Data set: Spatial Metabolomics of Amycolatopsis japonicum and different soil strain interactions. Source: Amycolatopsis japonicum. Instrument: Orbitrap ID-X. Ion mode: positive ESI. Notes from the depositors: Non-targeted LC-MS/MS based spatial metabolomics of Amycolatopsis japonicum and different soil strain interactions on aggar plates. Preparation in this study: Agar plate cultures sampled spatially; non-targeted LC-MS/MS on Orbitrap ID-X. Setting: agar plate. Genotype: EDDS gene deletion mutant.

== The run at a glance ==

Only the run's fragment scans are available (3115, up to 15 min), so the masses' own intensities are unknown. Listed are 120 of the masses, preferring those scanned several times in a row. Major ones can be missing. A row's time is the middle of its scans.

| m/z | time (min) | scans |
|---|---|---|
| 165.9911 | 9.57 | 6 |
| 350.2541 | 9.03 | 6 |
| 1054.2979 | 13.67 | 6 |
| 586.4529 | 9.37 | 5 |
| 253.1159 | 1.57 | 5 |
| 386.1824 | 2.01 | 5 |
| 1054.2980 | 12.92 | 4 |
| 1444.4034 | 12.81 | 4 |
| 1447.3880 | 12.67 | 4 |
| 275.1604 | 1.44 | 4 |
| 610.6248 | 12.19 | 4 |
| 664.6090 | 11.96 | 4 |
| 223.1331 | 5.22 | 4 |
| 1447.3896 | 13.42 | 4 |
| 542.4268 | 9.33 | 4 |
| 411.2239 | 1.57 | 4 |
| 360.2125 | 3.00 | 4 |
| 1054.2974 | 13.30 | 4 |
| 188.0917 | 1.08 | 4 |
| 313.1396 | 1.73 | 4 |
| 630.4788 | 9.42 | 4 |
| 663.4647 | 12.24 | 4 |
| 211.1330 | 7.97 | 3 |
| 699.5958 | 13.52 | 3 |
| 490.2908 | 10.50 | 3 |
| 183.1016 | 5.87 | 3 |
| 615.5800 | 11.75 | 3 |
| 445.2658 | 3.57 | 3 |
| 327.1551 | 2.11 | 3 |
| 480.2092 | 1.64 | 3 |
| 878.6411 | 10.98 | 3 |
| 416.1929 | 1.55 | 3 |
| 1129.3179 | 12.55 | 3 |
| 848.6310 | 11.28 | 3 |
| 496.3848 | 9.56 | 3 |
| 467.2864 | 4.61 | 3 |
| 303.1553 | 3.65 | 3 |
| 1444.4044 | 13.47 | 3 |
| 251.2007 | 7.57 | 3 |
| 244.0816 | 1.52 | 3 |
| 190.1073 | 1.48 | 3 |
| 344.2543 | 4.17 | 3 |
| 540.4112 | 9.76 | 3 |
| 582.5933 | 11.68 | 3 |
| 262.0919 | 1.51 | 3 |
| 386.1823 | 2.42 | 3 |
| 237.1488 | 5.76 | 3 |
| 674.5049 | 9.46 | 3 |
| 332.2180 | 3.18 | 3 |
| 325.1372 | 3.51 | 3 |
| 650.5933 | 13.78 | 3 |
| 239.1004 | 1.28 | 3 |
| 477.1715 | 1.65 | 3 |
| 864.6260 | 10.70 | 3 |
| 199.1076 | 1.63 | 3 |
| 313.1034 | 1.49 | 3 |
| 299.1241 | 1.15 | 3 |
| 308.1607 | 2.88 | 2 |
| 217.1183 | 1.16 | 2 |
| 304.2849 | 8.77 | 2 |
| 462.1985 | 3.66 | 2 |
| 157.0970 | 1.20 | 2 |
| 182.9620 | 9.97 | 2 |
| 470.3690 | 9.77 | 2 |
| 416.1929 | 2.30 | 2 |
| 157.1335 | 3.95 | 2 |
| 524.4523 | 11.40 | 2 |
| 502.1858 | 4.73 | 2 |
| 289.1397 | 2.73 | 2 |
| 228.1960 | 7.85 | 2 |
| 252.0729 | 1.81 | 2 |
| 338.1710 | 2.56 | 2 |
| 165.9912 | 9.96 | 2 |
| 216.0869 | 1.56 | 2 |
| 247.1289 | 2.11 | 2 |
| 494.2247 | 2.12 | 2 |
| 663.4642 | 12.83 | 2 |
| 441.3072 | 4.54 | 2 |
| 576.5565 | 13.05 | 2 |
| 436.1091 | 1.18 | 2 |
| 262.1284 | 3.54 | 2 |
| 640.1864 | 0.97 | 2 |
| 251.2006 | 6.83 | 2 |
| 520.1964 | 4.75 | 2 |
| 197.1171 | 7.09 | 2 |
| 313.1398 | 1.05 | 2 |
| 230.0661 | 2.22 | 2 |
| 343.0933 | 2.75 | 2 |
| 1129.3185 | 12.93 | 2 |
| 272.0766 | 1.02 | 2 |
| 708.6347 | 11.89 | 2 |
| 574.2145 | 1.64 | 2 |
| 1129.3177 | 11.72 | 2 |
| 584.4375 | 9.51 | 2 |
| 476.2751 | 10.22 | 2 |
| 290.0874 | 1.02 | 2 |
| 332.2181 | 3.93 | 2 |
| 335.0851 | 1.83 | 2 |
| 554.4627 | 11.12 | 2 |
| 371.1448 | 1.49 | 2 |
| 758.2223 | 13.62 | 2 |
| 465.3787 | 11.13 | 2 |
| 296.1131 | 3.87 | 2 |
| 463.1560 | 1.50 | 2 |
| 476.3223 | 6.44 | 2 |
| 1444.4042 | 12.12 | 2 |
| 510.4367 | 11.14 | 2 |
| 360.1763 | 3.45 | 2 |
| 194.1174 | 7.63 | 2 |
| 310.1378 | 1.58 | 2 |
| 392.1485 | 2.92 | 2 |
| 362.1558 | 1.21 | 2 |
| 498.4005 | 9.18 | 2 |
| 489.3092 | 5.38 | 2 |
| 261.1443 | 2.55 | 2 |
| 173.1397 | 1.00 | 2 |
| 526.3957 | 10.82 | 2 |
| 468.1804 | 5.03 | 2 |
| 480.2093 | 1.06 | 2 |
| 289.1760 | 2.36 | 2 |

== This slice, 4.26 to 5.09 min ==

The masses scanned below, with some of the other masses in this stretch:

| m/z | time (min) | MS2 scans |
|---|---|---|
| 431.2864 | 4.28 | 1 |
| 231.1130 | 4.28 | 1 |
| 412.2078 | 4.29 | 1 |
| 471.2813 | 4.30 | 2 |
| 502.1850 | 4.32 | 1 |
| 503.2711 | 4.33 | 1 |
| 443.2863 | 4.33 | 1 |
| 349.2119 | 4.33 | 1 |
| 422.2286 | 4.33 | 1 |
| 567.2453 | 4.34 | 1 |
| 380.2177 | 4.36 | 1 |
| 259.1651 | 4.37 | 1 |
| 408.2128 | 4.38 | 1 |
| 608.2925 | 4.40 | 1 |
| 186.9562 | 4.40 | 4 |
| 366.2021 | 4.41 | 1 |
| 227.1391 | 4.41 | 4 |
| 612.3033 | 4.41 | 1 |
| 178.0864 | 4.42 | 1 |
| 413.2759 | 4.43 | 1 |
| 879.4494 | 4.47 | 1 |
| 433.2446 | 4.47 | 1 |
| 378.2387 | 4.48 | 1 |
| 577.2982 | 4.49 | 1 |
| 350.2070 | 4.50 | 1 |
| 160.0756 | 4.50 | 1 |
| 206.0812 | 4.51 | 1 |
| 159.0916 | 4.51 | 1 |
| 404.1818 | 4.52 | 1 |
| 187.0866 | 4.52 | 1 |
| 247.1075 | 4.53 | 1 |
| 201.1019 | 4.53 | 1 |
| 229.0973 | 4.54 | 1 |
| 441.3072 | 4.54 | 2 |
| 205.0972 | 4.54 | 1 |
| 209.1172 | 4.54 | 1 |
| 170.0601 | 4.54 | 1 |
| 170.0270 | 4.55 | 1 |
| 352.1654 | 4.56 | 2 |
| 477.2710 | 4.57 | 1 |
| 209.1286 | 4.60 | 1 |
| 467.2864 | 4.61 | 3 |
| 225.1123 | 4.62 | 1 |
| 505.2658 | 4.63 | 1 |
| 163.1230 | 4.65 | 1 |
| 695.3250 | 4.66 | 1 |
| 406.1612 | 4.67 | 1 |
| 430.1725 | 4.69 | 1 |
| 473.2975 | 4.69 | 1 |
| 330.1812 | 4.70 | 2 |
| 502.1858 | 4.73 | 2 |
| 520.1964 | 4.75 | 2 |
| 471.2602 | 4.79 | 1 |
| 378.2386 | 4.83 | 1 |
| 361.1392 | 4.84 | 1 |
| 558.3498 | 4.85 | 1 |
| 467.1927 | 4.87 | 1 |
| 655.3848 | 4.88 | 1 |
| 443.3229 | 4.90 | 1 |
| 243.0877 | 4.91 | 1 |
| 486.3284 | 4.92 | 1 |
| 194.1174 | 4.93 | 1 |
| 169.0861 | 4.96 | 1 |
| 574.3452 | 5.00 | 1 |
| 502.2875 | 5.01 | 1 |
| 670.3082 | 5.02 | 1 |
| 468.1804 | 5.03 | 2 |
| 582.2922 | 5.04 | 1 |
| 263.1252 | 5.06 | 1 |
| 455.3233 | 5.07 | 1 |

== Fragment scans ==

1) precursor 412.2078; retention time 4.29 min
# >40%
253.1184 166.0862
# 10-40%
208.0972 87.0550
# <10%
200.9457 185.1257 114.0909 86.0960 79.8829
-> Ion formula probably C19H30N3O7+. Another ion of the same compound would help confirm this. Confidence 0.61.
Peak assignments: m/z 253.1184 C12H17N2O4+; m/z 208.0972 C11H14NO3+; m/z 166.0862 C9H12NO2+; m/z 114.0909 C6H12NO+; m/z 87.0550 C3H7N2O+; m/z 86.0960 C5H12N+

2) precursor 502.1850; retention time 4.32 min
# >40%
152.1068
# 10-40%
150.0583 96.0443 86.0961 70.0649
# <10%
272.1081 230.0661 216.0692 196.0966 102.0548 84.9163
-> Small ions: 152.1068 C9H14NO+, 102.0548 C4H8NO2+, 96.0443 C5H6NO+, 86.0961 C5H12N+, 70.0649 C4H8N+. Candidate ion formulas, none certain: C21H32N3O9S+, score 0.14. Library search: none.

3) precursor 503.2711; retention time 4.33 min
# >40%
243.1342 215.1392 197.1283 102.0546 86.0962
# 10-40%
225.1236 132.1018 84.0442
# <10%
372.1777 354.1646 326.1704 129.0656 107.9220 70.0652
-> [M+H]+ of C22H38N4O9; a weak lead is CC(C)CC(N)C(=O)NC(CCC(=O)O)C(=O)NC(CCC(=O)O)C(=O)NC(CC(C)C)C(=O)O or something close to it. Confidence 0.52. Class: Polypeptides.
Peak assignments: m/z 354.1646 C16H24N3O6+; m/z 326.1704 C15H24N3O5+; m/z 243.1342 C11H19N2O4+; m/z 225.1236 C11H17N2O3+; m/z 215.1392 C10H19N2O3+; m/z 197.1283 C10H17N2O2+; m/z 132.1018 C6H14NO2+; m/z 129.0656 C5H9N2O2+; m/z 102.0546 C4H8NO2+; m/z 86.0962 C5H12N+; m/z 84.0442 C4H6NO+; m/z 70.0652 C4H8N+
Candidates for C22H38N4O9 [M+H]+, with the chance of each: 0.18 CC(C)CC(N)C(=O)NC(CCC(=O)O)C(=O)NC(CCC(=O)O)C(=O)NC(CC(C)C)C(=O)O; 0.82 none of these

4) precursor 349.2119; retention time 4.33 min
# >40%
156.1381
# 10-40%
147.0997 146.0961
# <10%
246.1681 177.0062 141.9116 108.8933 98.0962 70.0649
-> Ion formula probably C19H29N2O4+. Confidence 0.83.
Peak assignments: m/z 156.1381 C9H18NO+; m/z 146.0961 C10H12N+; m/z 98.0962 C6H12N+; m/z 70.0649 C4H8N+

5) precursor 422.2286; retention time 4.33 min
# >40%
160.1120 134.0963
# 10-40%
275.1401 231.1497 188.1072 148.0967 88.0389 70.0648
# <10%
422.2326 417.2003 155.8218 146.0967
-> Ion formula probably C21H32N3O6+. Another ion of the same compound would help confirm this. Confidence 0.52.
Peak assignments: m/z 422.2326 C21H32N3O6+ precursor; m/z 231.1497 C14H19N2O+; m/z 188.1072 C12H14NO+; m/z 160.1120 C11H14N+; m/z 148.0967 C6H14NO3+; m/z 146.0967 C10H12N+; m/z 134.0963 C9H12N+; m/z 88.0389 C3H6NO2+; m/z 70.0648 C4H8N+

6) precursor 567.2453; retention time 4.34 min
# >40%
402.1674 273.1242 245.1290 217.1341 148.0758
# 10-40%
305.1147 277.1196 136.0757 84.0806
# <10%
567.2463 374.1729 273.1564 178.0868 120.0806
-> Small ions: 136.0757 C8H10NO+, 120.0806 C8H10N+, 84.0806 C5H10N+. Possible markers: 136.0757 (tyrosine immonium), 84.0806 (lysine or pipecolate immonium). No confident formula. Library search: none.

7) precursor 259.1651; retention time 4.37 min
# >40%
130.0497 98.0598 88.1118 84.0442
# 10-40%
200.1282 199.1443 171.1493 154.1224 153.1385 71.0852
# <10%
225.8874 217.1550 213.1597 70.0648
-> Likely formula C12H22N2O4 ([M+H]+, ion C12H23N2O4+). Confidence 0.99.
Peak assignments: m/z 217.1550 C10H21N2O3+; m/z 213.1597 C11H21N2O2+; m/z 200.1282 C10H18NO3+; m/z 199.1443 C10H19N2O2+; m/z 171.1493 C9H19N2O+; m/z 154.1224 C9H16NO+; m/z 153.1385 C9H17N2+; m/z 130.0497 C5H8NO3+; m/z 98.0598 C5H8NO+; m/z 88.1118 C5H14N+; m/z 84.0442 C4H6NO+; m/z 71.0852 C5H11+; m/z 70.0648 C4H8N+
Candidates for C12H22N2O4 [M+H]+, with the chance of each: 0.09 CCCCCNC(=O)CCC(NC(C)=O)C(=O)O (in silico); 0.04 CC(=O)NC(CCC(=O)NCCC(C)C)C(=O)O (in silico); 0.87 none of these

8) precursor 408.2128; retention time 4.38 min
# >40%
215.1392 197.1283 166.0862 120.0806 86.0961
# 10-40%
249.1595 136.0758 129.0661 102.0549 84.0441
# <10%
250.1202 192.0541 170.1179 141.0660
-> [M+H]+ of C20H29N3O6; a weak lead is Glu-Ile-Phe, CCC(C)C(NC(=O)C(N)CCC(=O)O)C(=O)NC(Cc1ccccc1)C(=O)O or something close to it. Confidence 0.53. Class: Polypeptides.
Peak assignments: m/z 249.1595 C14H21N2O2+; m/z 215.1392 C10H19N2O3+; m/z 197.1283 C10H17N2O2+; m/z 170.1179 C9H16NO2+; m/z 166.0862 C9H12NO2+; m/z 141.0660 C6H9N2O2+; m/z 136.0758 C8H10NO+; m/z 129.0661 C5H9N2O2+; m/z 120.0806 C8H10N+; m/z 102.0549 C4H8NO2+; m/z 86.0961 C5H12N+; m/z 84.0441 C4H6NO+

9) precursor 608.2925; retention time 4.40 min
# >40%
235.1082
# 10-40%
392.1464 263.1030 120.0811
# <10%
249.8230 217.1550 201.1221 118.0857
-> Ion formula probably C28H42N5O10+. Confidence 0.57.
Peak assignments: m/z 392.1464 C20H24O8+•; m/z 263.1030 C13H15N2O4+; m/z 235.1082 C12H15N2O3+; m/z 217.1550 C10H21N2O3+; m/z 120.0811 C8H10N+; m/z 118.0857 C5H12NO2+
Candidates for C28H41N5O10 [M+H]+, with the chance of each: 0.12 CC(C)C(N)C(=O)NC(C(=O)NC(CC(=O)O)C(=O)NC(Cc1ccccc1)C(=O)NC(CCC(=O)O)C(=O)O)C(C)C (in silico); 0.88 none of these

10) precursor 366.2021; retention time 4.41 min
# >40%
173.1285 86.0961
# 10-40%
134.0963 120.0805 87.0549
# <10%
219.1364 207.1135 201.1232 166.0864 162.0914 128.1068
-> [M+H]+ of C18H27N3O5; a weak lead is Ser-Leu-Phe, CC(C)CC(NC(=O)C(N)CO)C(=O)NC(Cc1ccccc1)C(=O)O or something close to it. Confidence 0.53. Class: Polypeptides.
Peak assignments: m/z 173.1285 C8H17N2O2+; m/z 166.0864 C9H12NO2+; m/z 134.0963 C9H12N+; m/z 128.1068 C7H14NO+; m/z 120.0805 C8H10N+; m/z 87.0549 C3H7N2O+; m/z 86.0961 C5H12N+
Candidates for C18H27N3O5 [M+H]+, with the chance of each: 0.26 Ser-Leu-Phe, CC(C)CC(NC(=O)C(N)CO)C(=O)NC(Cc1ccccc1)C(=O)O; 0.07 Ser-Ile-Phe, CCC(C)C(NC(=O)C(N)CO)C(=O)NC(Cc1ccccc1)C(=O)O; 0.67 none of these

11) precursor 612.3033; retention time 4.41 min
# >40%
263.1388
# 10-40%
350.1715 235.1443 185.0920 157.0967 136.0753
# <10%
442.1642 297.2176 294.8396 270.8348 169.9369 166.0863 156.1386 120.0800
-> Ion formula probably C31H42N5O8+. Confidence 0.64.
Peak assignments: m/z 350.1715 C17H24N3O5+; m/z 297.2176 C16H29N2O3+; m/z 263.1388 C14H19N2O3+; m/z 235.1443 C13H19N2O2+; m/z 185.0920 C8H13N2O3+; m/z 166.0863 C9H12NO2+; m/z 157.0967 C7H13N2O2+; m/z 156.1386 C9H18NO+; m/z 136.0753 C8H10NO+; m/z 120.0800 C8H10N+

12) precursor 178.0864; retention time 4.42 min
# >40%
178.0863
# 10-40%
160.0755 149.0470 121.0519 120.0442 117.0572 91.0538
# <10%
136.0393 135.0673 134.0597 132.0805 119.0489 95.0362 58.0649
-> Composition C10H12NO2+; not identified further. Confidence 0.99.
Peak assignments: m/z 178.0863 C10H12NO2+ precursor; m/z 160.0755 C10H10NO+; m/z 149.0470 C8H7NO2+•; m/z 136.0393 C7H6NO2+; m/z 135.0673 C8H9NO+•; m/z 134.0597 C8H8NO+; m/z 132.0805 C9H10N+; m/z 121.0519 C7H7NO+•; m/z 120.0442 C7H6NO+; m/z 119.0489 C8H7O+; m/z 117.0572 C8H7N+•; m/z 95.0362 C5H5NO+•; m/z 91.0538 C7H7+; m/z 58.0649 C3H8N+

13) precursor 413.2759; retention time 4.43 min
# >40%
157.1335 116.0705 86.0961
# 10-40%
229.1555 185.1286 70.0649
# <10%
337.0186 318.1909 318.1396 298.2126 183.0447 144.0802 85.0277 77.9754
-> [M+H]+ of C20H36N4O5; a weak lead is CCC(C)C(N)C(=O)NC(CC(C)C)C(=O)NC(C)C(=O)N1CCCC1C(=O)O or something close to it. Confidence 0.52.
Peak assignments: m/z 298.2126 C15H28N3O3+; m/z 185.1286 C9H17N2O2+; m/z 157.1335 C8H17N2O+; m/z 116.0705 C5H10NO2+; m/z 86.0961 C5H12N+; m/z 70.0649 C4H8N+

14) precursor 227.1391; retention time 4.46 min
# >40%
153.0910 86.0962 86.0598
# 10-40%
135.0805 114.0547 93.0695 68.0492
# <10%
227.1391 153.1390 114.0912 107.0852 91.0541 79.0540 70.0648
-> Likely formula C11H18N2O3 ([M+H]+, ion C11H19N2O3+). Confidence 1.00. Class: Carboxylic acids and derivatives.
Peak assignments: m/z 227.1391 C11H19N2O3+ precursor; m/z 153.1390 C9H17N2+; m/z 153.0910 C9H13O2+; m/z 135.0805 C9H11O+; m/z 114.0912 C6H12NO+; m/z 114.0547 C5H8NO2+; m/z 107.0852 C8H11+; m/z 93.0695 C7H9+; m/z 91.0541 C7H7+; m/z 86.0962 C5H12N+; m/z 86.0598 C4H8NO+; m/z 79.0540 C6H7+; m/z 70.0648 C4H8N+; m/z 68.0492 C4H6N+
Candidates for C11H18N2O3 [M+H]+, with the chance of each: 0.11 CC(C)CC1NC(=O)C2C(O)CCN2C1=O; 0.89 none of these

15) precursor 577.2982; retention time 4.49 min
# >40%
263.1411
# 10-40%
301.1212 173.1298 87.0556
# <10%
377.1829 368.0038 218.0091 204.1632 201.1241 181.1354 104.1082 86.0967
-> Ion formula probably C27H41N6O8+. Confidence 0.64.
Peak assignments: m/z 301.1212 C21H17O2+; m/z 263.1411 C17H17N3+•; m/z 87.0556 C3H7N2O+; m/z 86.0967 C5H12N+

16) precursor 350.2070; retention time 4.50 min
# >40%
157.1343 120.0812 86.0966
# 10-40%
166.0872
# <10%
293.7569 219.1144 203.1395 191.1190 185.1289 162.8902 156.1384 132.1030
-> Likely formula C18H27N3O4 ([M+H]+, ion C18H28N3O4+). Confidence 0.97.
Peak assignments: m/z 203.1395 C9H19N2O3+; m/z 185.1289 C9H17N2O2+; m/z 120.0812 C8H10N+; m/z 86.0966 C5H12N+
Candidates for C18H27N3O4 [M+H]+, with the chance of each: 0.16 Ala-Phe-Leu, CC(C)CC(NC(=O)C(Cc1ccccc1)NC(=O)C(C)N)C(=O)O; 0.12 Ala-Phe-Ile, CCC(C)C(NC(=O)C(Cc1ccccc1)NC(=O)C(C)N)C(=O)O; 0.72 none of these

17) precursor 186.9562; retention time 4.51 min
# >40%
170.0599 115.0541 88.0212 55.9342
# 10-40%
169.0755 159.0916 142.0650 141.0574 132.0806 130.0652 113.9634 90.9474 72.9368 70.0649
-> No confident formula. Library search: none.

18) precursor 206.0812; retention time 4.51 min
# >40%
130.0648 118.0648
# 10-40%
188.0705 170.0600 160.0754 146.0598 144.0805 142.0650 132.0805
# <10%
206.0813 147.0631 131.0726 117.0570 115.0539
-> C11H11NO3, seen as [M+H]+. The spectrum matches Indolelactic acid, O=C(O)C(O)Cc1c[nH]c2ccccc12 (MSI level 2). Isomers are not excluded.
Peak assignments: m/z 206.0813 C11H12NO3+ precursor; m/z 188.0705 C11H10NO2+; m/z 170.0600 C11H8NO+; m/z 160.0754 C10H10NO+; m/z 146.0598 C9H8NO+; m/z 144.0805 C10H10N+; m/z 142.0650 C10H8N+; m/z 132.0805 C9H10N+ (*Cc1c[nH]c2ccccc12); m/z 130.0648 C9H8N+ indolylmethyl (quinolinium); m/z 118.0648 C8H8N+ (*c1c[nH]c2ccccc12); m/z 115.0539 C9H7+

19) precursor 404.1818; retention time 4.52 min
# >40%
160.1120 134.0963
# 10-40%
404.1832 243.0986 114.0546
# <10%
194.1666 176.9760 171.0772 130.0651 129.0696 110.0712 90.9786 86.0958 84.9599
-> Small ions: 160.1120 C11H14N+, 134.0963 C9H12N+, 130.0651 C9H8N+, 129.0696 C10H9+, 114.0546 C5H8NO2+, 110.0712 C5H8N3+, 86.0958 C5H12N+. No confident formula. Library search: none.

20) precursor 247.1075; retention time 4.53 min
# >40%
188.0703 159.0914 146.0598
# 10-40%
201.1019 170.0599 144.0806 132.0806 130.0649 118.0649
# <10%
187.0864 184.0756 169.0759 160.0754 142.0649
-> C13H14N2O3, seen as [M+H]+. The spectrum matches N-Acetyltryptophan, CC(O)=NC(Cc1c[nH]c2ccccc12)C(=O)O (MSI level 2).
Peak assignments: m/z 201.1019 C12H13N2O+; m/z 188.0703 C11H10NO2+ (*C(Cc1c[nH]c2ccccc12)C(=O)O); m/z 187.0864 C11H11N2O+; m/z 184.0756 C12H10NO+; m/z 170.0599 C11H8NO+; m/z 169.0759 C11H9N2+; m/z 160.0754 C10H10NO+; m/z 159.0914 C10H11N2+ tryptophan immonium; m/z 146.0598 C9H8NO+; m/z 144.0806 C10H10N+; m/z 142.0649 C10H8N+; m/z 132.0806 C9H10N+ (*Cc1c[nH]c2ccccc12); m/z 130.0649 C9H8N+ indolylmethyl (quinolinium); m/z 118.0649 C8H8N+ (*c1c[nH]c2ccccc12)

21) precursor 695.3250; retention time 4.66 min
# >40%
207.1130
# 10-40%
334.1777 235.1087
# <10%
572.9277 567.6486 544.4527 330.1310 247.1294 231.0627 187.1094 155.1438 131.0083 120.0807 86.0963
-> Small ions: 120.0807 C8H10N+, 86.0963 C5H12N+. No confident formula. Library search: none.

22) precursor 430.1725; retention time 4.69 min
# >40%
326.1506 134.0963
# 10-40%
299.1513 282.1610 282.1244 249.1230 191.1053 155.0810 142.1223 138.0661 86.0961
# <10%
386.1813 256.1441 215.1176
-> Small ions: 155.0810 C7H11N2O2+, 142.1223 C8H16NO+, 138.0661 C6H8N3O+, 134.0963 C9H12N+, 86.0961 C5H12N+. Candidate ion formulas, none certain: C20H24N5O6+, score 0.42. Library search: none.

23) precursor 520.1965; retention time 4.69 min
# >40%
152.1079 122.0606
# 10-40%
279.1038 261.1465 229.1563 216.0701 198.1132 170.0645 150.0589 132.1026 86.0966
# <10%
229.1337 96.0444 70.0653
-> Small ions: 96.0444 C5H6NO+, 86.0966 C5H12N+, 70.0653 C4H8N+. Possible markers: 86.0966 (leucine or isoleucine immonium). No confident formula. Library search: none.

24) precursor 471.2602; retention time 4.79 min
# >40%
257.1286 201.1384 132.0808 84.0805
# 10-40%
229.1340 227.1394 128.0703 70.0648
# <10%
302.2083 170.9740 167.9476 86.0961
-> Small ions: 132.0808 C9H10N+, 128.0703 C6H10NO2+, 86.0961 C5H12N+, 84.0805 C5H10N+, 70.0648 C4H8N+. Possible markers: 84.0805 (lysine or pipecolate immonium). No confident formula. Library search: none.

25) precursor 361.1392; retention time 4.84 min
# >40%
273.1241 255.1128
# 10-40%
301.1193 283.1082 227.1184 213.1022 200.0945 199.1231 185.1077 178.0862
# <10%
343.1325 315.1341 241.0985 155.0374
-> Likely formula C18H20N2O6 ([M+H]+, ion C18H21N2O6+). Confidence 0.95.
Peak assignments: m/z 315.1341 C17H19N2O4+; m/z 283.1082 C16H15N2O3+; m/z 255.1128 C15H15N2O2+; m/z 227.1184 C14H15N2O+; m/z 213.1022 C13H13N2O+; m/z 200.0945 C12H12N2O+•; m/z 199.1231 C13H15N2+; m/z 185.1077 C12H13N2+; m/z 178.0862 C10H12NO2+
Candidates for C18H20N2O6 [M+H]+, with the chance of each: 0.09 CC1=C(CCC(=O)O)C(=Cc2[nH]c(C=O)c(C)c2CCC(=O)O)NC1=O (in silico); 0.03 Cc1c(-c2[nH]c(C=O)c(CCC(=O)O)c2C)[nH]c(C=O)c1CCC(=O)O (in silico); 0.03 Cc1c(C=O)[nH]c(-c2[nH]c(C=O)c(C)c2CCC(=O)O)c1CCC(=O)O (in silico); 0.85 none of these

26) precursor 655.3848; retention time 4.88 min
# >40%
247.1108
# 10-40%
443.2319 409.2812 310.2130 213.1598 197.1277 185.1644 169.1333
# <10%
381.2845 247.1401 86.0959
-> Ion formula probably C31H55N6O7S+. Confidence 0.73.
Peak assignments: m/z 443.2319 C20H35N4O5S+; m/z 409.2812 C21H37N4O4+; m/z 310.2130 C16H28N3O3+; m/z 213.1598 C11H21N2O2+; m/z 197.1277 C10H17N2O2+; m/z 185.1644 C10H21N2O+; m/z 169.1333 C9H17N2O+; m/z 86.0959 C5H12N+

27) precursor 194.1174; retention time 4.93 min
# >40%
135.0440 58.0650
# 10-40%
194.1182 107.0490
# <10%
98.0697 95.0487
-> Tentatively (4-carboxyphenyl)methyl-trimethylazanium, C[N+](C)(C)Cc1ccc(C(=O)O)cc1 (C11H16NO2, [M]+). Confidence 0.57.
Peak assignments: m/z 194.1182 C11H16NO2+ precursor; m/z 135.0440 C8H7O2+; m/z 107.0490 C7H7O+; m/z 58.0650 C3H8N+
Candidates for C11H16NO2 [M]+, with the chance of each: 0.57 (4-carboxyphenyl)methyl-trimethylazanium, C[N+](C)(C)Cc1ccc(C(=O)O)cc1; 0.06 (3-carboxyphenyl)methyl-trimethylazanium, C[N+](C)(C)Cc1cccc(C(=O)O)c1; 0.37 none of these

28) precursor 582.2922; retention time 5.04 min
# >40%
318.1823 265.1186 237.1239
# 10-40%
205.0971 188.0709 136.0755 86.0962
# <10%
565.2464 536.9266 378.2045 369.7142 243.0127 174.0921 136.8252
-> Ion formula probably C30H40N5O7+. Confidence 0.81.
Peak assignments: m/z 265.1186 C13H17N2O4+; m/z 237.1239 C12H17N2O3+; m/z 205.0971 C11H13N2O2+; m/z 188.0709 C11H10NO2+; m/z 136.0755 C8H10NO+; m/z 86.0962 C5H12N+
Candidates for C30H39N5O7 [M+H]+, with the chance of each: 0.07 CCC(C)C(NC(=O)C(Cc1ccc(O)cc1)NC(=O)C(N)C(C)O)C(=O)NC(Cc1c[nH]c2ccccc12)C(=O)O (in silico); 0.04 CC(C)CC(NC(=O)C(Cc1ccc(O)cc1)NC(=O)C(N)C(C)O)C(=O)NC(Cc1c[nH]c2ccccc12)C(=O)O (in silico); 0.89 none of these

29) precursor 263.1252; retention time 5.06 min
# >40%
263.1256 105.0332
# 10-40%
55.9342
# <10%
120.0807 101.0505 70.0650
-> Small ions: 120.0807 C8H10N+, 70.0650 C4H8N+. No confident formula. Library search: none.

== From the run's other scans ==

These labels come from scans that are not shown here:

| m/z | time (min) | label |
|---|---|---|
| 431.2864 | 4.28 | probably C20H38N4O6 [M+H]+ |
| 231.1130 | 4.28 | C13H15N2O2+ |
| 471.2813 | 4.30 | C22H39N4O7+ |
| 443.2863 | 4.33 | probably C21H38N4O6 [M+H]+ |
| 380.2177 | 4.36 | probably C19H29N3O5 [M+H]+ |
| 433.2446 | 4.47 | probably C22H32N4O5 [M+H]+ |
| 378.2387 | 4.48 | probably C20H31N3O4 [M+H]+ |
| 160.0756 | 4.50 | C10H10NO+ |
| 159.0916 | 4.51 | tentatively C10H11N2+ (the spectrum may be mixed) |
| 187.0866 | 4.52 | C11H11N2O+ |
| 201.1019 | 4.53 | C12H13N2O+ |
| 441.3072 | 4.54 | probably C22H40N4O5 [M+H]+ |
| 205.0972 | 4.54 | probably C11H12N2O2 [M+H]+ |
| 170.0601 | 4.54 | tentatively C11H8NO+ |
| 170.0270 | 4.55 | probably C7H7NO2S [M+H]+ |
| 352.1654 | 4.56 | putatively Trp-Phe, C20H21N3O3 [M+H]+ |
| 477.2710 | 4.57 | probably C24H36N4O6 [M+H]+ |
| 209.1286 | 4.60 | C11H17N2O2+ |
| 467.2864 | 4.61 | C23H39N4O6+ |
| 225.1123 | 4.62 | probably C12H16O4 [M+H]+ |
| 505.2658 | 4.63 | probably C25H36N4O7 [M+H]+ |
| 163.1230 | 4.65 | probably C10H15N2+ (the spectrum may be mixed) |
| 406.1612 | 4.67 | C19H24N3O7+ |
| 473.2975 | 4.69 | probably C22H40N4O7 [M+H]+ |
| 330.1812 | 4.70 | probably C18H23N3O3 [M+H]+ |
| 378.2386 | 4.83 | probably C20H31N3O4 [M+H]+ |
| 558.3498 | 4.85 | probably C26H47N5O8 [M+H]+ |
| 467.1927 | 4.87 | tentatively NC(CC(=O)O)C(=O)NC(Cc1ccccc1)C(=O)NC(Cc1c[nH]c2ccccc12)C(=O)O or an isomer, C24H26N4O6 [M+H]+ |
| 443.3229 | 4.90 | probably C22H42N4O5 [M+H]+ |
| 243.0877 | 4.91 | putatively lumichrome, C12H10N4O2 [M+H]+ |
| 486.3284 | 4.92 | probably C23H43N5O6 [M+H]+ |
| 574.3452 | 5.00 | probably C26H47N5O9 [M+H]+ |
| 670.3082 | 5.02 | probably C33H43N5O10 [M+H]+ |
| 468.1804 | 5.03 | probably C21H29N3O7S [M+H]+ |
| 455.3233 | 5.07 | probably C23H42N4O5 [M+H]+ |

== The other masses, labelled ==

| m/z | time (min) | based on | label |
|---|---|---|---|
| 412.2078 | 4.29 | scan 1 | tentatively C19H30N3O7+ |
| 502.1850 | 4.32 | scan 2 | not assigned |
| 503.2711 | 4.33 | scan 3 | tentatively CC(C)CC(N)C(=O)NC(CCC(=O)O)C(=O)NC(CCC(=O)O)C(=O)NC(CC(C)C)C(=O)O or an isomer, C22H38N4O9 [M+H]+ |
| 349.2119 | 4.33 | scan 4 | tentatively C19H29N2O4+ |
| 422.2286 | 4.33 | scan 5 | tentatively C21H32N3O6+ |
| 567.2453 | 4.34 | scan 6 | not assigned |
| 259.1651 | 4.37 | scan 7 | probably C12H22N2O4 [M+H]+ |
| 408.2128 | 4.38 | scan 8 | tentatively Glu-Ile-Phe or an isomer, C20H29N3O6 [M+H]+ |
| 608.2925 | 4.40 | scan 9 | tentatively C28H42N5O10+ |
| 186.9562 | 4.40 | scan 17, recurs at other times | not assigned (perhaps background, or a peak's tail) |
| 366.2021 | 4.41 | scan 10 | tentatively Ser-Leu-Phe or an isomer, C18H27N3O5 [M+H]+ |
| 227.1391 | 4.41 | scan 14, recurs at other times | probably C11H18N2O3 [M+H]+ (perhaps background, or a peak's tail) |
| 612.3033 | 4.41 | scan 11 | tentatively C31H42N5O8+ |
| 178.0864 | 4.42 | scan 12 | C10H12NO2+ |
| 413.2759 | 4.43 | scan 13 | tentatively CCC(C)C(N)C(=O)NC(CC(C)C)C(=O)NC(C)C(=O)N1CCCC1C(=O)O or an isomer, C20H36N4O5 [M+H]+ |
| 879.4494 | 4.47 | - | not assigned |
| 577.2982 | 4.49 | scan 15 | tentatively C27H41N6O8+ |
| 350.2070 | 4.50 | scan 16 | probably C18H27N3O4 [M+H]+ |
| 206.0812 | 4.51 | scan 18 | putatively Indolelactic acid, C11H11NO3 [M+H]+ |
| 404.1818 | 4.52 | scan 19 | not assigned |
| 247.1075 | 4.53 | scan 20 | putatively N-Acetyltryptophan, C13H14N2O3 [M+H]+ |
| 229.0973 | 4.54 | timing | probably [M+H-H2O]+ of the molecule that gives 247.1075 (putatively N-Acetyltryptophan) |
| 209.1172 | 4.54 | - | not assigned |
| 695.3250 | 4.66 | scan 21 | not assigned |
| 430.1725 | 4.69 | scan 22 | not assigned |
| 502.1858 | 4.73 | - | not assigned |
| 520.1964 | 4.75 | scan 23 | not assigned |
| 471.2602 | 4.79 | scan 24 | not assigned |
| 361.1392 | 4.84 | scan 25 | probably C18H20N2O6 [M+H]+ |
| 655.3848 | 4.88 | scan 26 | tentatively C31H55N6O7S+ |
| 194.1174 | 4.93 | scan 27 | tentatively (4-carboxyphenyl)methyl-trimethylazanium, C11H16NO2 [M]+, usually a lab contaminant |
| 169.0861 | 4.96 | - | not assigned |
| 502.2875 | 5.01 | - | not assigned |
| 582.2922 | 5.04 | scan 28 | tentatively C30H40N5O7+ |
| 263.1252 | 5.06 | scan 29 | not assigned |

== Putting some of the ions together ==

- At 4.53 min, 2 masses probably come from one molecule, putatively N-Acetyltryptophan (C13H14N2O3): 247.1075 [M+H]+ and 229.0973 [M+H-H2O]+.